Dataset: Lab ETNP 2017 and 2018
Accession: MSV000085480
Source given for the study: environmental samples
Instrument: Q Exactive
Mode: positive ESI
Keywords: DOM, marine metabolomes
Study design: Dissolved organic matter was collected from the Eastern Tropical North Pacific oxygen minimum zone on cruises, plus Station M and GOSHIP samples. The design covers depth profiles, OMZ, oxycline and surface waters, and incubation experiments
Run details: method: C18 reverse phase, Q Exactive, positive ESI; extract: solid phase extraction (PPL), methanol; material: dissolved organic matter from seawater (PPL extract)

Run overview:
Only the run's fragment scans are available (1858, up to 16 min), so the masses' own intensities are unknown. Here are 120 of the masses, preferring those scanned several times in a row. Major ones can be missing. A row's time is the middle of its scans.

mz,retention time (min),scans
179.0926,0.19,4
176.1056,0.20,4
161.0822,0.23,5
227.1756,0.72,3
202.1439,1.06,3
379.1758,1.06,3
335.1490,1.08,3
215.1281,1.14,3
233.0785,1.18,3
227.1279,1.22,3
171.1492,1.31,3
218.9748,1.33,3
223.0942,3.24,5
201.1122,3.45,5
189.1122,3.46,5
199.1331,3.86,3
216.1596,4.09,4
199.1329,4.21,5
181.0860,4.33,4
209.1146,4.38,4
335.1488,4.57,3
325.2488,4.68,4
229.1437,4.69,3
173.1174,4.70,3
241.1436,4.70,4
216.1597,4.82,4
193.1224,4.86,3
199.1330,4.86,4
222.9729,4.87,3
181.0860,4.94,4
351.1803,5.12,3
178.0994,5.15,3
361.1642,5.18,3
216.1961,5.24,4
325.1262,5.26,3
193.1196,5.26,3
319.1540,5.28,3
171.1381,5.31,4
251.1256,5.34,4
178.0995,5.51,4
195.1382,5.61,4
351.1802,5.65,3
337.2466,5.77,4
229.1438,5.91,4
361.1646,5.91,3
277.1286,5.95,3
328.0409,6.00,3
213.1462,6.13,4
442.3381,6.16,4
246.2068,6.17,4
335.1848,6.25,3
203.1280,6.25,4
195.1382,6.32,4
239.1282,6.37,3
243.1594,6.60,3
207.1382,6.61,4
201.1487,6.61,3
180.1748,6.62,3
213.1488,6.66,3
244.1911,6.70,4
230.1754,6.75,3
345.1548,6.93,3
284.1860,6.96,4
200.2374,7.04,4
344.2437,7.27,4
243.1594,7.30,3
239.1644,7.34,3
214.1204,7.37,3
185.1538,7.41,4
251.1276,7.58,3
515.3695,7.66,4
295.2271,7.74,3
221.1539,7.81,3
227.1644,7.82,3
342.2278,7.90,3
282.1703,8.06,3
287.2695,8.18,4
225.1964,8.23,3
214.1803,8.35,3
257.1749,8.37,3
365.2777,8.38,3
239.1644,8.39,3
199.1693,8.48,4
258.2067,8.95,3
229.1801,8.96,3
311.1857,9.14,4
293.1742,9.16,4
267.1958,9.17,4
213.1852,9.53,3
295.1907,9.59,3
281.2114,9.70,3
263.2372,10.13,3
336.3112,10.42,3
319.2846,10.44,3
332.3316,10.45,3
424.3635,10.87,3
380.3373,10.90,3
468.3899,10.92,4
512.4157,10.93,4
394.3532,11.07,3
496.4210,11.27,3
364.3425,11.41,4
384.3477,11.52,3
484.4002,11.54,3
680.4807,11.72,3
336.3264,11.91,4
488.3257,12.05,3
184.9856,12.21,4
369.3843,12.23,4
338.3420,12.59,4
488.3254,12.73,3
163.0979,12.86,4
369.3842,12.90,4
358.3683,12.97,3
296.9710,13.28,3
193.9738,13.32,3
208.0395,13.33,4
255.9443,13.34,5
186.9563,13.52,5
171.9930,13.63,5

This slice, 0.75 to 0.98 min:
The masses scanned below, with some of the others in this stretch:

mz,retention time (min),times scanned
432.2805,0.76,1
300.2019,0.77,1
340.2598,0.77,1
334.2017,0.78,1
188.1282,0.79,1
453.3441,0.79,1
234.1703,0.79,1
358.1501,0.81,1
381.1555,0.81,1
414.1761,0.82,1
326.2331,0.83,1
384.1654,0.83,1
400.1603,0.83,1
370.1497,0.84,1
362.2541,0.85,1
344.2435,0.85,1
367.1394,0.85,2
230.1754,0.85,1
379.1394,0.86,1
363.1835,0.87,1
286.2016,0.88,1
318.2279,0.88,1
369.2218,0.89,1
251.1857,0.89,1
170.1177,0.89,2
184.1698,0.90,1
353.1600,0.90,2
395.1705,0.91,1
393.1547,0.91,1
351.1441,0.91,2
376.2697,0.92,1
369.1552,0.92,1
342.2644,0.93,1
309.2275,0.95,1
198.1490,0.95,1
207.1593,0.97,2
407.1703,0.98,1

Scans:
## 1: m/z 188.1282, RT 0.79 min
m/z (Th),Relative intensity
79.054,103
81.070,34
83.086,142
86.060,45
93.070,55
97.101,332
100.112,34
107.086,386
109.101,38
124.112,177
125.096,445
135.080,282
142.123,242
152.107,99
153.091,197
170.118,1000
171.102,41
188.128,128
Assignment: Composition C9H18NO3+; not identified further. Class: Fatty Acyls. May be an in-source fragment.
Peak assignments:
- m/z 79.054 C6H7+
- m/z 83.086 C6H11+
- m/z 86.060 C4H8NO+
- m/z 93.070 C7H9+
- m/z 97.101 C7H13+ (C2H5NO3 lost)
- m/z 107.086 C8H11+
- m/z 124.112 C8H14N+ (CH2O2 + H2O lost)
- m/z 125.096 C8H13O+ (CH5NO2 lost)
- m/z 135.080 C9H11O+ (2 H2O + NH3 lost)
- m/z 142.123 C8H16NO+ (CH2O2 lost)
- m/z 152.107 C9H14NO+ (2 H2O lost)
- m/z 153.091 C9H13O2+ (H2O + NH3 lost)
- m/z 170.118 C9H16NO2+ (H2O lost)
- m/z 171.102 C9H15O3+ (NH3 lost)
- m/z 188.128 precursor

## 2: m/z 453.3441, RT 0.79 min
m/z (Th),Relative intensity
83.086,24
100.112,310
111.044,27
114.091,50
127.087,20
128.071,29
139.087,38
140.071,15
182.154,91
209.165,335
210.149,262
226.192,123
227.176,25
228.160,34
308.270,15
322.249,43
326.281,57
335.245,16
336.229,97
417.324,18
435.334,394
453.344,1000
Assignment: Composition C24H45N4O4+; not identified further. Class: Lactams.
Peak assignments:
- m/z 83.086 C6H11+
- m/z 100.112 C6H14N+
- m/z 111.044 C6H7O2+
- m/z 114.091 C6H12NO+
- m/z 127.087 C6H11N2O+
- m/z 128.071 C6H10NO2+
- m/z 139.087 C7H11N2O+
- m/z 182.154 C11H20NO+
- m/z 209.165 C12H21N2O+
- m/z 210.149 C12H20NO2+
- m/z 226.192 C12H24N3O+
- m/z 227.176 C12H23N2O2+
- m/z 228.160 C12H22NO3+
- m/z 322.249 C18H32N3O2+
- m/z 326.281 C18H36N3O2+
- m/z 335.245 C18H31N4O2+
- m/z 336.229 C18H30N3O3+
- m/z 417.324 C24H41N4O2+ (2 H2O lost)
- m/z 435.334 C24H43N4O3+ (H2O lost)
- m/z 453.344 precursor

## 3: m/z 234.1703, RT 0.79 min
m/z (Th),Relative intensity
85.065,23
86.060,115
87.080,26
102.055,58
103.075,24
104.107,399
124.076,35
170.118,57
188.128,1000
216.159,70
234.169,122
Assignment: Composition C11H24NO4+; not identified further. Class: Organooxygen compounds.
Peak assignments:
- m/z 86.060 C4H8NO+
- m/z 102.055 C4H8NO2+
- m/z 104.107 C5H14NO+
- m/z 170.118 C9H16NO2+
- m/z 188.128 C9H18NO3+ (C2H6O lost)
- m/z 216.159 C11H22NO3+ (H2O lost)
- m/z 234.169 precursor

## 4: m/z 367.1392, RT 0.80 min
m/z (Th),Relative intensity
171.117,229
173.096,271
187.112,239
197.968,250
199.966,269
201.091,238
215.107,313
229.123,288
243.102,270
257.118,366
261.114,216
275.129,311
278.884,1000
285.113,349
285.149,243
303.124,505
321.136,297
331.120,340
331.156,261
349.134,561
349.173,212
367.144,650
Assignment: Low-mass fragments fit 171.117 C13H15+.

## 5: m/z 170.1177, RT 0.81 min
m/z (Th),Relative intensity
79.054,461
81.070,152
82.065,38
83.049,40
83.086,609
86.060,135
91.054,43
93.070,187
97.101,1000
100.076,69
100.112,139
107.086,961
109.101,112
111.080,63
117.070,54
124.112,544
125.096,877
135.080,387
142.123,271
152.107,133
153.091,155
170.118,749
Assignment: Composition C9H16NO2+; not identified further.
Peak assignments:
- m/z 79.054 C6H7+ (C3H9NO2 lost)
- m/z 81.070 C6H9+ (C3H7NO2 lost)
- m/z 83.086 C6H11+ (C3H5NO2 lost)
- m/z 86.060 C4H8NO+ (C5H8O lost)
- m/z 91.054 C7H7+
- m/z 93.070 C7H9+ (C2H7NO2 lost)
- m/z 97.101 C7H13+ (C2H3NO2 lost)
- m/z 100.076 C5H10NO+ (C4H6O lost)
- m/z 100.112 C6H14N+ (C3H2O2 lost)
- m/z 107.086 C8H11+ (CH5NO2 lost)
- m/z 109.101 C8H13+ (CH3NO2 lost)
- m/z 111.080 C7H11O+ (C2H5NO lost)
- m/z 117.070 C9H9+ (2 H2O + NH3 lost)
- m/z 124.112 C8H14N+ (CH2O2 lost)
- m/z 125.096 C8H13O+ (CH3NO lost)
- m/z 135.080 C9H11O+ (H2O + NH3 lost)
- m/z 142.123 C8H16NO+ (CO lost)
- m/z 152.107 C9H14NO+ (H2O lost)
- m/z 153.091 C9H13O2+ (NH3 lost)
- m/z 170.118 precursor

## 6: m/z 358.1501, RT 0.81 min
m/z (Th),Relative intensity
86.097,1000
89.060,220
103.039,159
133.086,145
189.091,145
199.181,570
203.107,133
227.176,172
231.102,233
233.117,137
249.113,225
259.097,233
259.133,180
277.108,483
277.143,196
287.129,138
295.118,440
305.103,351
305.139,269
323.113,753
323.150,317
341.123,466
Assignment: Composition C16H24NO8+; not identified further.
Peak assignments:
- m/z 89.060 C4H9O2+
- m/z 103.039 C4H7O3+
- m/z 133.086 C6H13O3+
- m/z 189.091 C12H13O2+
- m/z 203.107 C13H15O2+
- m/z 231.102 C14H15O3+
- m/z 233.117 C14H17O3+
- m/z 249.113 C14H17O4+
- m/z 259.097 C15H15O4+
- m/z 277.108 C15H17O5+
- m/z 295.118 C15H19O6+ (CH5NO2 lost)
- m/z 305.103 C16H17O6+ (2 H2O + NH3 lost)
- m/z 323.113 C16H19O7+ (H2O + NH3 lost)
- m/z 341.123 C16H21O8+ (NH3 lost)

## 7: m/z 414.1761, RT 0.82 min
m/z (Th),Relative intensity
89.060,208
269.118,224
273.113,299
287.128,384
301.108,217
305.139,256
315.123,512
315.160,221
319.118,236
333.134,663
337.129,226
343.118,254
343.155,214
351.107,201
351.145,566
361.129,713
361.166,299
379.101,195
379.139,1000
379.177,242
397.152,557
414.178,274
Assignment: C19H28NO9+; most likely C19H24O9 as [M+NH4]+. No structure assigned.
Peak assignments:
- m/z 89.060 C4H9O2+
- m/z 269.118 C17H17O3+
- m/z 273.113 C16H17O4+
- m/z 287.128 C17H19O4+
- m/z 301.108 C17H17O5+
- m/z 305.139 C17H21O5+
- m/z 315.123 C18H19O5+
- m/z 319.118 C17H19O6+
- m/z 333.134 C18H21O6+
- m/z 337.129 C17H21O7+ (C2H7NO2 lost)
- m/z 343.118 C19H19O6+
- m/z 351.107 C17H19O8+
- m/z 351.145 C18H23O7+ (CH5NO2 lost)
- m/z 361.129 C19H21O7+ (2 H2O + NH3 lost)
- m/z 379.139 C19H23O8+ (H2O + NH3 lost)
- m/z 414.178 precursor

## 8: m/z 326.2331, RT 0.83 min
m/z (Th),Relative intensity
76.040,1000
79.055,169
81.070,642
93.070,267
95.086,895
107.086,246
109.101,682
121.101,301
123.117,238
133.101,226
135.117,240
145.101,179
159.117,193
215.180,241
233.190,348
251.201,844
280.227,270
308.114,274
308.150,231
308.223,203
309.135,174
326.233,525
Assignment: Composition C18H32NO4+; not identified further.
Peak assignments:
- m/z 76.040 C2H6NO2+
- m/z 79.055 C6H7+
- m/z 81.070 C6H9+
- m/z 93.070 C7H9+
- m/z 95.086 C7H11+
- m/z 107.086 C8H11+
- m/z 109.101 C8H13+
- m/z 123.117 C9H15+
- m/z 133.101 C10H13+
- m/z 135.117 C10H15+
- m/z 145.101 C11H13+
- m/z 159.117 C12H15+
- m/z 215.180 C16H23+
- m/z 233.190 C16H25O+ (C2H7NO3 lost)
- m/z 251.201 C16H27O2+ (C2H5NO2 lost)
- m/z 280.227 C17H30NO2+ (CH2O2 lost)
- m/z 308.223 C18H30NO3+ (H2O lost)
- m/z 326.233 precursor

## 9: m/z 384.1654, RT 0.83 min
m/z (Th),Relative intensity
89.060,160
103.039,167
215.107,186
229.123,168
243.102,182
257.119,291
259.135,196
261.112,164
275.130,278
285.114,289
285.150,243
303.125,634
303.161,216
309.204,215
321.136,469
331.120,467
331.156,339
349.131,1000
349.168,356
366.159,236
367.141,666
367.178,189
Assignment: Composition C18H26NO8+; not identified further. Another ion of the same compound would help confirm this.

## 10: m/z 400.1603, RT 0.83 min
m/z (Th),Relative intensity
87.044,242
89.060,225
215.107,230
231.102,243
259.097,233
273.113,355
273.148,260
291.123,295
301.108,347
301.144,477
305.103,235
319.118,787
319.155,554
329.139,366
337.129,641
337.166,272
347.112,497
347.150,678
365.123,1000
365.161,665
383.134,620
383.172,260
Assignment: C18H26NO9+; most likely C18H22O9 as [M+NH4]+. No structure assigned.
Peak assignments:
- m/z 87.044 C4H7O2+
- m/z 89.060 C4H9O2+
- m/z 215.107 C14H15O2+
- m/z 231.102 C14H15O3+
- m/z 259.097 C15H15O4+
- m/z 273.113 C16H17O4+
- m/z 273.148 C17H21O3+
- m/z 291.123 C16H19O5+
- m/z 301.108 C17H17O5+
- m/z 305.103 C16H17O6+
- m/z 319.118 C17H19O6+
- m/z 337.129 C17H21O7+ (CH5NO2 lost)
- m/z 347.112 C18H19O7+ (2 H2O + NH3 lost)
- m/z 365.123 C18H21O8+ (H2O + NH3 lost)
- m/z 383.134 C18H23O9+ (NH3 lost)

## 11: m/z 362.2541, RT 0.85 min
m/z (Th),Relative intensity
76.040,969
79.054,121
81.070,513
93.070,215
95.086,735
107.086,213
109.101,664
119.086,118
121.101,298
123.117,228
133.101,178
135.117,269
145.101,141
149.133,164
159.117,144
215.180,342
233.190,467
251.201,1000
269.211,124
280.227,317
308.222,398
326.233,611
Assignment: C18H36NO6+; most likely C18H35NO6 as [M+H]+. No structure assigned.
Ranked candidates for C18H35NO6 [M+H]+:
- O=C(O)CNC(=O)CCCCCCCC(O)C(O)CCCCCCO (in silico), p=0.16
- something else, p=0.84
Peak assignments:
- m/z 76.040 C2H6NO2+
- m/z 79.054 C6H7+
- m/z 81.070 C6H9+
- m/z 93.070 C7H9+
- m/z 95.086 C7H11+
- m/z 107.086 C8H11+
- m/z 109.101 C8H13+
- m/z 119.086 C9H11+
- m/z 123.117 C9H15+
- m/z 133.101 C10H13+
- m/z 135.117 C10H15+
- m/z 145.101 C11H13+
- m/z 149.133 C11H17+
- m/z 159.117 C12H15+
- m/z 215.180 C16H23+
- m/z 233.190 C16H25O+
- m/z 251.201 C16H27O2+
- m/z 269.211 C16H29O3+ (C2H7NO3 lost)
- m/z 280.227 C17H30NO2+
- m/z 308.222 C18H30NO3+ (3 H2O lost)
- m/z 326.233 C18H32NO4+ (2 H2O lost)

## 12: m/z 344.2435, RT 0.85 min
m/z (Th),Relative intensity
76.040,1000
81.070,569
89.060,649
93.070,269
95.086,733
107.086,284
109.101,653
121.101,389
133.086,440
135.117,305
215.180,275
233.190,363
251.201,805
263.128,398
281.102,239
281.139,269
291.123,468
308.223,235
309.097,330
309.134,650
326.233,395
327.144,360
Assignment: C18H34NO5+; most likely C18H33NO5 as [M+H]+. No structure assigned. Class: Carboxylic acids and derivatives.
Ranked candidates for C18H33NO5 [M+H]+:
- O=C(O)CNC(=O)CCCCCCCCC(=O)CCCCCCO (in silico), p=0.12
- 16-(carboxymethylamino)-16-oxohexadecanoic acid, O=C(O)CCCCCCCCCCCCCCC(=O)NCC(=O)O (in silico), p=0.03
- something else, p=0.85
Peak assignments:
- m/z 76.040 C2H6NO2+
- m/z 81.070 C6H9+
- m/z 93.070 C7H9+
- m/z 95.086 C7H11+
- m/z 107.086 C8H11+
- m/z 109.101 C8H13+
- m/z 135.117 C10H15+
- m/z 215.180 C16H23+
- m/z 233.190 C16H25O+
- m/z 251.201 C16H27O2+ (C2H7NO3 lost)
- m/z 308.223 C18H30NO3+ (2 H2O lost)
- m/z 326.233 C18H32NO4+ (H2O lost)

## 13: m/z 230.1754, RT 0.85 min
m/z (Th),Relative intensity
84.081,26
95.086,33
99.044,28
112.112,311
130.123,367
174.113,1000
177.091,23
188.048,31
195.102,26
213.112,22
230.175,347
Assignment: [M+H]+ of C12H23NO3, probably Icaridin, CCC(C)OC(=O)N1CCCCC1CCO. Class: Piperidines.
Ranked candidates for C12H23NO3 [M+H]+:
- Icaridin, CCC(C)OC(=O)N1CCCCC1CCO, p=0.81
- something else, p=0.19
Peak assignments:
- m/z 112.112 C7H14N+
- m/z 130.123 C7H16NO+
- m/z 174.113 C8H16NO3+ (C4H8 lost)
- m/z 230.175 precursor

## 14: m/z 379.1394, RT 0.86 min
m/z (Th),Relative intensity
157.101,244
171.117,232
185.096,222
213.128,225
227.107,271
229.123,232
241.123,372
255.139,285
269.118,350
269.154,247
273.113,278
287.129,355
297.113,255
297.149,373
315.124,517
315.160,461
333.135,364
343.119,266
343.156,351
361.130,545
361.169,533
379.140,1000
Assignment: Elutes with scan 7, and the two masses fit one molecule, C19H24O9, as [M+NH4]+ there and [M+H-H2O]+ here. That would make the ion C19H23O8+.
Peak assignments:
- m/z 157.101 C12H13+
- m/z 171.117 C13H15+
- m/z 185.096 C13H13O+
- m/z 213.128 C15H17O+
- m/z 227.107 C15H15O2+
- m/z 229.123 C15H17O2+
- m/z 241.123 C16H17O2+
- m/z 255.139 C17H19O2+
- m/z 269.118 C17H17O3+
- m/z 273.113 C16H17O4+
- m/z 287.129 C17H19O4+ (C2H4O4 lost)
- m/z 297.113 C18H17O4+
- m/z 315.124 C18H19O5+ (CH2O2 + H2O lost)
- m/z 343.119 C19H19O6+ (2 H2O lost)
- m/z 379.140 precursor

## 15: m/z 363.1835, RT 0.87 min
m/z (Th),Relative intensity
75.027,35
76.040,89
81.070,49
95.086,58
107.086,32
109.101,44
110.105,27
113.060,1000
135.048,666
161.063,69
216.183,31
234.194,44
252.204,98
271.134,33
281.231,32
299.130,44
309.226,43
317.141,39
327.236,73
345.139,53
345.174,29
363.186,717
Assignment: Low-mass fragments fit 113.060 C6H9O2+, 95.086 C7H11+, 76.040 C2H6NO2+.

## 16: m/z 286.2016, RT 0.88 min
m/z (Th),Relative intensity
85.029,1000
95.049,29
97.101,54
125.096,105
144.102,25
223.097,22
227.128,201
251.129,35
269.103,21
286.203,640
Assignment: Composition C15H28NO4+; not identified further. Class: Fatty Acyls.
Peak assignments:
- m/z 85.029 C4H5O2+
- m/z 97.101 C7H13+
- m/z 125.096 C8H13O+
- m/z 227.128 C12H19O4+ (C3H9N lost)
- m/z 286.203 precursor

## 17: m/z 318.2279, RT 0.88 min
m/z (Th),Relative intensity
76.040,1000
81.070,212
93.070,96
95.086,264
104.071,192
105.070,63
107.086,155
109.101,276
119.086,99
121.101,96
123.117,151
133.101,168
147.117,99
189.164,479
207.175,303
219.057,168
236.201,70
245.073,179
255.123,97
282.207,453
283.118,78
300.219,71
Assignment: C16H32NO5+; most likely C16H31NO5 as [M+H]+. No structure assigned. Class: Carboxylic acids and derivatives.
Peak assignments:
- m/z 76.040 C2H6NO2+
- m/z 81.070 C6H9+
- m/z 93.070 C7H9+
- m/z 95.086 C7H11+
- m/z 104.071 C4H10NO2+
- m/z 105.070 C8H9+
- m/z 107.086 C8H11+
- m/z 109.101 C8H13+
- m/z 119.086 C9H11+
- m/z 123.117 C9H15+
- m/z 133.101 C10H13+
- m/z 147.117 C11H15+
- m/z 189.164 C14H21+
- m/z 207.175 C14H23O+
- m/z 236.201 C15H26NO+
- m/z 282.207 C16H28NO3+ (2 H2O lost)

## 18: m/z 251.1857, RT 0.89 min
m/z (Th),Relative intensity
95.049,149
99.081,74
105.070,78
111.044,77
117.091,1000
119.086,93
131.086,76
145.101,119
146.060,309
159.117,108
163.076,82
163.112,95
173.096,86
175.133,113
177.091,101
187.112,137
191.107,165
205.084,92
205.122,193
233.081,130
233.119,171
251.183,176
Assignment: C12H27O5+; most likely C12H26O5 as [M+H]+. No structure assigned.

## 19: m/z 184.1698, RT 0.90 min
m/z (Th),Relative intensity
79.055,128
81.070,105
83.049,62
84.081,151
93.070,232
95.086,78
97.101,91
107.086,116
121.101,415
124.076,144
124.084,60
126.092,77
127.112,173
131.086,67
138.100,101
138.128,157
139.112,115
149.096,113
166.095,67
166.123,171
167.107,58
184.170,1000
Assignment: Composition C11H22NO+; not identified further.
Peak assignments:
- m/z 79.055 C6H7+
- m/z 81.070 C6H9+
- m/z 83.049 C5H7O+
- m/z 84.081 C5H10N+
- m/z 93.070 C7H9+
- m/z 95.086 C7H11+ (C4H11NO lost)
- m/z 97.101 C7H13+ (C4H9NO lost)
- m/z 107.086 C8H11+
- m/z 126.092 C7H12NO+ (C4H10 lost)
- m/z 127.112 C8H15O+ (C3H7N lost)
- m/z 138.128 C9H16N+ (C2H6O lost)
- m/z 139.112 C9H15O+ (C2H7N lost)
- m/z 184.170 precursor

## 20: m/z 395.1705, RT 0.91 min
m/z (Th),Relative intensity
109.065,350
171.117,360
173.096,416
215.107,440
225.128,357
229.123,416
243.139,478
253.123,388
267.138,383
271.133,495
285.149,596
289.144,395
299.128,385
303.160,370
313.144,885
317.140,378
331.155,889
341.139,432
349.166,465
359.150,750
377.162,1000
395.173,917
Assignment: C20H27O8+; most likely C20H26O8 as [M+H]+. No structure assigned.
Peak assignments:
- m/z 109.065 C7H9O+
- m/z 171.117 C13H15+
- m/z 173.096 C12H13O+
- m/z 215.107 C14H15O2+
- m/z 225.128 C16H17O+
- m/z 229.123 C15H17O2+
- m/z 243.139 C16H19O2+
- m/z 253.123 C17H17O2+
- m/z 267.138 C18H19O2+
- m/z 271.133 C17H19O3+
- m/z 285.149 C18H21O3+
- m/z 289.144 C17H21O4+
- m/z 299.128 C18H19O4+
- m/z 303.160 C18H23O4+ (C2H4O4 lost)
- m/z 313.144 C19H21O4+
- m/z 317.140 C18H21O5+ (C2H6O3 lost)
- m/z 331.155 C19H23O5+ (CH2O2 + H2O lost)
- m/z 341.139 C20H21O5+ (3 H2O lost)
- m/z 349.166 C19H25O6+ (CH2O2 lost)
- m/z 359.150 C20H23O6+ (2 H2O lost)
- m/z 395.173 precursor

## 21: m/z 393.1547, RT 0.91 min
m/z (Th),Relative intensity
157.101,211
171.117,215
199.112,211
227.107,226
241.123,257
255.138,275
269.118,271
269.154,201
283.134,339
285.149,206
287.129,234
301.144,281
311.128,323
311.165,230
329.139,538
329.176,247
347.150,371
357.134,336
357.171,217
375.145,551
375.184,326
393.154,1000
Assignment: Composition C20H25O8+; not identified further.
Peak assignments:
- m/z 157.101 C12H13+
- m/z 171.117 C13H15+
- m/z 199.112 C14H15O+
- m/z 227.107 C15H15O2+
- m/z 241.123 C16H17O2+
- m/z 255.138 C17H19O2+
- m/z 269.118 C17H17O3+
- m/z 269.154 C18H21O2+
- m/z 283.134 C18H19O3+
- m/z 285.149 C18H21O3+
- m/z 287.129 C17H19O4+
- m/z 301.144 C18H21O4+ (C2H4O4 lost)
- m/z 311.128 C19H19O4+
- m/z 329.139 C19H21O5+ (CH2O2 + H2O lost)
- m/z 347.150 C19H23O6+ (CH2O2 lost)
- m/z 357.134 C20H21O6+ (2 H2O lost)
- m/z 375.145 C20H23O7+ (H2O lost)
- m/z 393.154 precursor

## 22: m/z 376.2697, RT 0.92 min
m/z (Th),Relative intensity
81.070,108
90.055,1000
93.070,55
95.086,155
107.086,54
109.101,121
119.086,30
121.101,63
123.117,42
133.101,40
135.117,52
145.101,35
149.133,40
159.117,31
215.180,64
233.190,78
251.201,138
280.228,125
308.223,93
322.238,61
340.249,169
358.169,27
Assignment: C19H38NO6+; most likely C19H37NO6 as [M+H]+. No structure assigned. Class: Carboxylic acids and derivatives.
Peak assignments:
- m/z 81.070 C6H9+
- m/z 90.055 C3H8NO2+
- m/z 93.070 C7H9+
- m/z 95.086 C7H11+
- m/z 107.086 C8H11+
- m/z 109.101 C8H13+
- m/z 123.117 C9H15+
- m/z 133.101 C10H13+
- m/z 135.117 C10H15+
- m/z 215.180 C16H23+
- m/z 233.190 C16H25O+
- m/z 251.201 C16H27O2+
- m/z 280.228 C17H30NO2+
- m/z 308.223 C18H30NO3+
- m/z 322.238 C19H32NO3+ (3 H2O lost)
- m/z 340.249 C19H34NO4+ (2 H2O lost)

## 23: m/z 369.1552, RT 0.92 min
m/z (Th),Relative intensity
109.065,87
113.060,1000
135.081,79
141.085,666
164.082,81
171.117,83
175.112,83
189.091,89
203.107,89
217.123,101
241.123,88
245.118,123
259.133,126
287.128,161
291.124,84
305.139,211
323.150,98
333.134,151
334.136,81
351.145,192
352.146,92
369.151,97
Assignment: Tentative composition C18H25O8+.
Peak assignments:
- m/z 109.065 C7H9O+
- m/z 113.060 C6H9O2+
- m/z 135.081 C9H11O+
- m/z 171.117 C13H15+
- m/z 175.112 C12H15O+
- m/z 189.091 C12H13O2+
- m/z 203.107 C13H15O2+
- m/z 217.123 C14H17O2+
- m/z 241.123 C16H17O2+
- m/z 245.118 C15H17O3+
- m/z 259.133 C16H19O3+
- m/z 287.128 C17H19O4+
- m/z 291.124 C16H19O5+ (C2H6O3 lost)
- m/z 305.139 C17H21O5+ (CH2O2 + H2O lost)
- m/z 323.150 C17H23O6+ (CH2O2 lost)
- m/z 333.134 C18H21O6+ (2 H2O lost)
- m/z 351.145 C18H23O7+ (H2O lost)
- m/z 369.151 precursor

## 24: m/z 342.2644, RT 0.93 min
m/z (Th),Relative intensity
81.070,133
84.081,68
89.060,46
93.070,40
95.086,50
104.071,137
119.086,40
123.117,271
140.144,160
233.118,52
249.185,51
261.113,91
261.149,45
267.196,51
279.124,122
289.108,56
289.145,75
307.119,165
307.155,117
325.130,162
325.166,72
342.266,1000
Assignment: Tentative composition C19H36NO4+.
Peak assignments:
- m/z 81.070 C6H9+
- m/z 84.081 C5H10N+
- m/z 93.070 C7H9+
- m/z 95.086 C7H11+
- m/z 104.071 C4H10NO2+
- m/z 119.086 C9H11+
- m/z 123.117 C9H15+
- m/z 140.144 C9H18N+
- m/z 249.185 C16H25O2+
- m/z 267.196 C16H27O3+ (C3H9NO lost)
- m/z 342.266 precursor

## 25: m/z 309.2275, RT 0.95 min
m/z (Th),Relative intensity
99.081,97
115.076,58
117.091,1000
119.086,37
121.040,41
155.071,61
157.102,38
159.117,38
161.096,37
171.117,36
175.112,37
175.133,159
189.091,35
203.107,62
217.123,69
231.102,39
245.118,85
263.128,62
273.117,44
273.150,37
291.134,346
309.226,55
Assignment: C15H33O6+; most likely C15H32O6 as [M+H]+. No structure assigned.
Peak assignments:
- m/z 99.081 C6H11O+
- m/z 115.076 C6H11O2+
- m/z 117.091 C6H13O2+
- m/z 155.071 C8H11O3+
- m/z 175.133 C9H19O3+
- m/z 309.226 precursor

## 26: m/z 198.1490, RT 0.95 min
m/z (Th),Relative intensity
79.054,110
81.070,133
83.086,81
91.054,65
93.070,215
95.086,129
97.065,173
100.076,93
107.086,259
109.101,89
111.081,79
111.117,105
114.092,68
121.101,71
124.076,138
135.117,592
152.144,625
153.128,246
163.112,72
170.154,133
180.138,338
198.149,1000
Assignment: Composition C11H20NO2+; not identified further.
Peak assignments:
- m/z 79.054 C6H7+
- m/z 81.070 C6H9+
- m/z 83.086 C6H11+
- m/z 91.054 C7H7+
- m/z 93.070 C7H9+
- m/z 95.086 C7H11+
- m/z 97.065 C6H9O+
- m/z 100.076 C5H10NO+ (C6H10O lost)
- m/z 107.086 C8H11+ (C3H9NO2 lost)
- m/z 109.101 C8H13+ (C3H7NO2 lost)
- m/z 111.081 C7H11O+ (C4H9NO lost)
- m/z 111.117 C8H15+ (C3H5NO2 lost)
- m/z 114.092 C6H12NO+ (C5H8O lost)
- m/z 124.076 C7H10NO+ (C4H10O lost)
- m/z 135.117 C10H15+ (CH5NO2 lost)
- m/z 152.144 C10H18N+ (CH2O2 lost)
- m/z 153.128 C10H17O+ (CH3NO lost)
- m/z 163.112 C11H15O+ (H2O + NH3 lost)
- m/z 170.154 C10H20NO+ (CO lost)
- m/z 180.138 C11H18NO+ (H2O lost)
- m/z 198.149 precursor

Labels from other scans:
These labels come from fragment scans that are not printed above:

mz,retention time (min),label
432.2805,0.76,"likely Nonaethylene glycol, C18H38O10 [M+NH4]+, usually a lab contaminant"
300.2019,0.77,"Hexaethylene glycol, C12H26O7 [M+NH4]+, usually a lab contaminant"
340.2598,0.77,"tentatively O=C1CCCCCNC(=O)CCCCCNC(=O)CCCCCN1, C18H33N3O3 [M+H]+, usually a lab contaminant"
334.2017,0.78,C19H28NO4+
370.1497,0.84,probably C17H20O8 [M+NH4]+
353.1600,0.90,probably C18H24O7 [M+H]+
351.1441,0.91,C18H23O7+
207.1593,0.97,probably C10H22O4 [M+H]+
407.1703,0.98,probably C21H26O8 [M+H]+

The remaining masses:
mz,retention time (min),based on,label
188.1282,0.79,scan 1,C9H18NO3+
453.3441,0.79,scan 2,C24H45N4O4+
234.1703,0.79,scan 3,C11H24NO4+
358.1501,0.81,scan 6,C16H24NO8+
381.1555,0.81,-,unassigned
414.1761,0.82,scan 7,probably C19H24O9 [M+NH4]+
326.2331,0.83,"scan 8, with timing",probably [M+H-2H2O]+ of the molecule that gives 362.2541 (C18H35NO6)
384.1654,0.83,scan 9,probably C18H26NO8+
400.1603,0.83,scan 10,probably C18H22O9 [M+NH4]+
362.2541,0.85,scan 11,probably C18H35NO6 [M+H]+
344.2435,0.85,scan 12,probably C18H33NO5 [M+H]+
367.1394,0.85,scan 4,unassigned
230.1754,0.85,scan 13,"likely Icaridin, C12H23NO3 [M+H]+"
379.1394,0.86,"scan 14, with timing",probably [M+H-H2O]+ of the molecule that gives 414.1761 (C19H24O9)
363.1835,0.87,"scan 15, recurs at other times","unassigned (perhaps background, or a peak's tail)"
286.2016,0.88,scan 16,C15H28NO4+
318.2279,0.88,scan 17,probably C16H31NO5 [M+H]+
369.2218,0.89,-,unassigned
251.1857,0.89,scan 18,probably C12H26O5 [M+H]+
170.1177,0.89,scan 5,C9H16NO2+
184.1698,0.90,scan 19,C11H22NO+
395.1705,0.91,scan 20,probably C20H26O8 [M+H]+
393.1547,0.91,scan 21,C20H25O8+
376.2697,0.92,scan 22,probably C19H37NO6 [M+H]+
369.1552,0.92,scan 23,tentatively C18H25O8+
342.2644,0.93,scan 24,tentatively C19H36NO4+
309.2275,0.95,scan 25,probably C15H32O6 [M+H]+
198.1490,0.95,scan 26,C11H20NO2+

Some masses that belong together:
- At 0.82 min, 2 masses probably come from one molecule, C19H24O9: 414.1761 [M+NH4]+ and 379.1394 [M+H-H2O]+.
- At 0.85 min, 2 masses probably come from one molecule, C18H35NO6: 362.2541 [M+H]+ and 326.2331 [M+H-2H2O]+.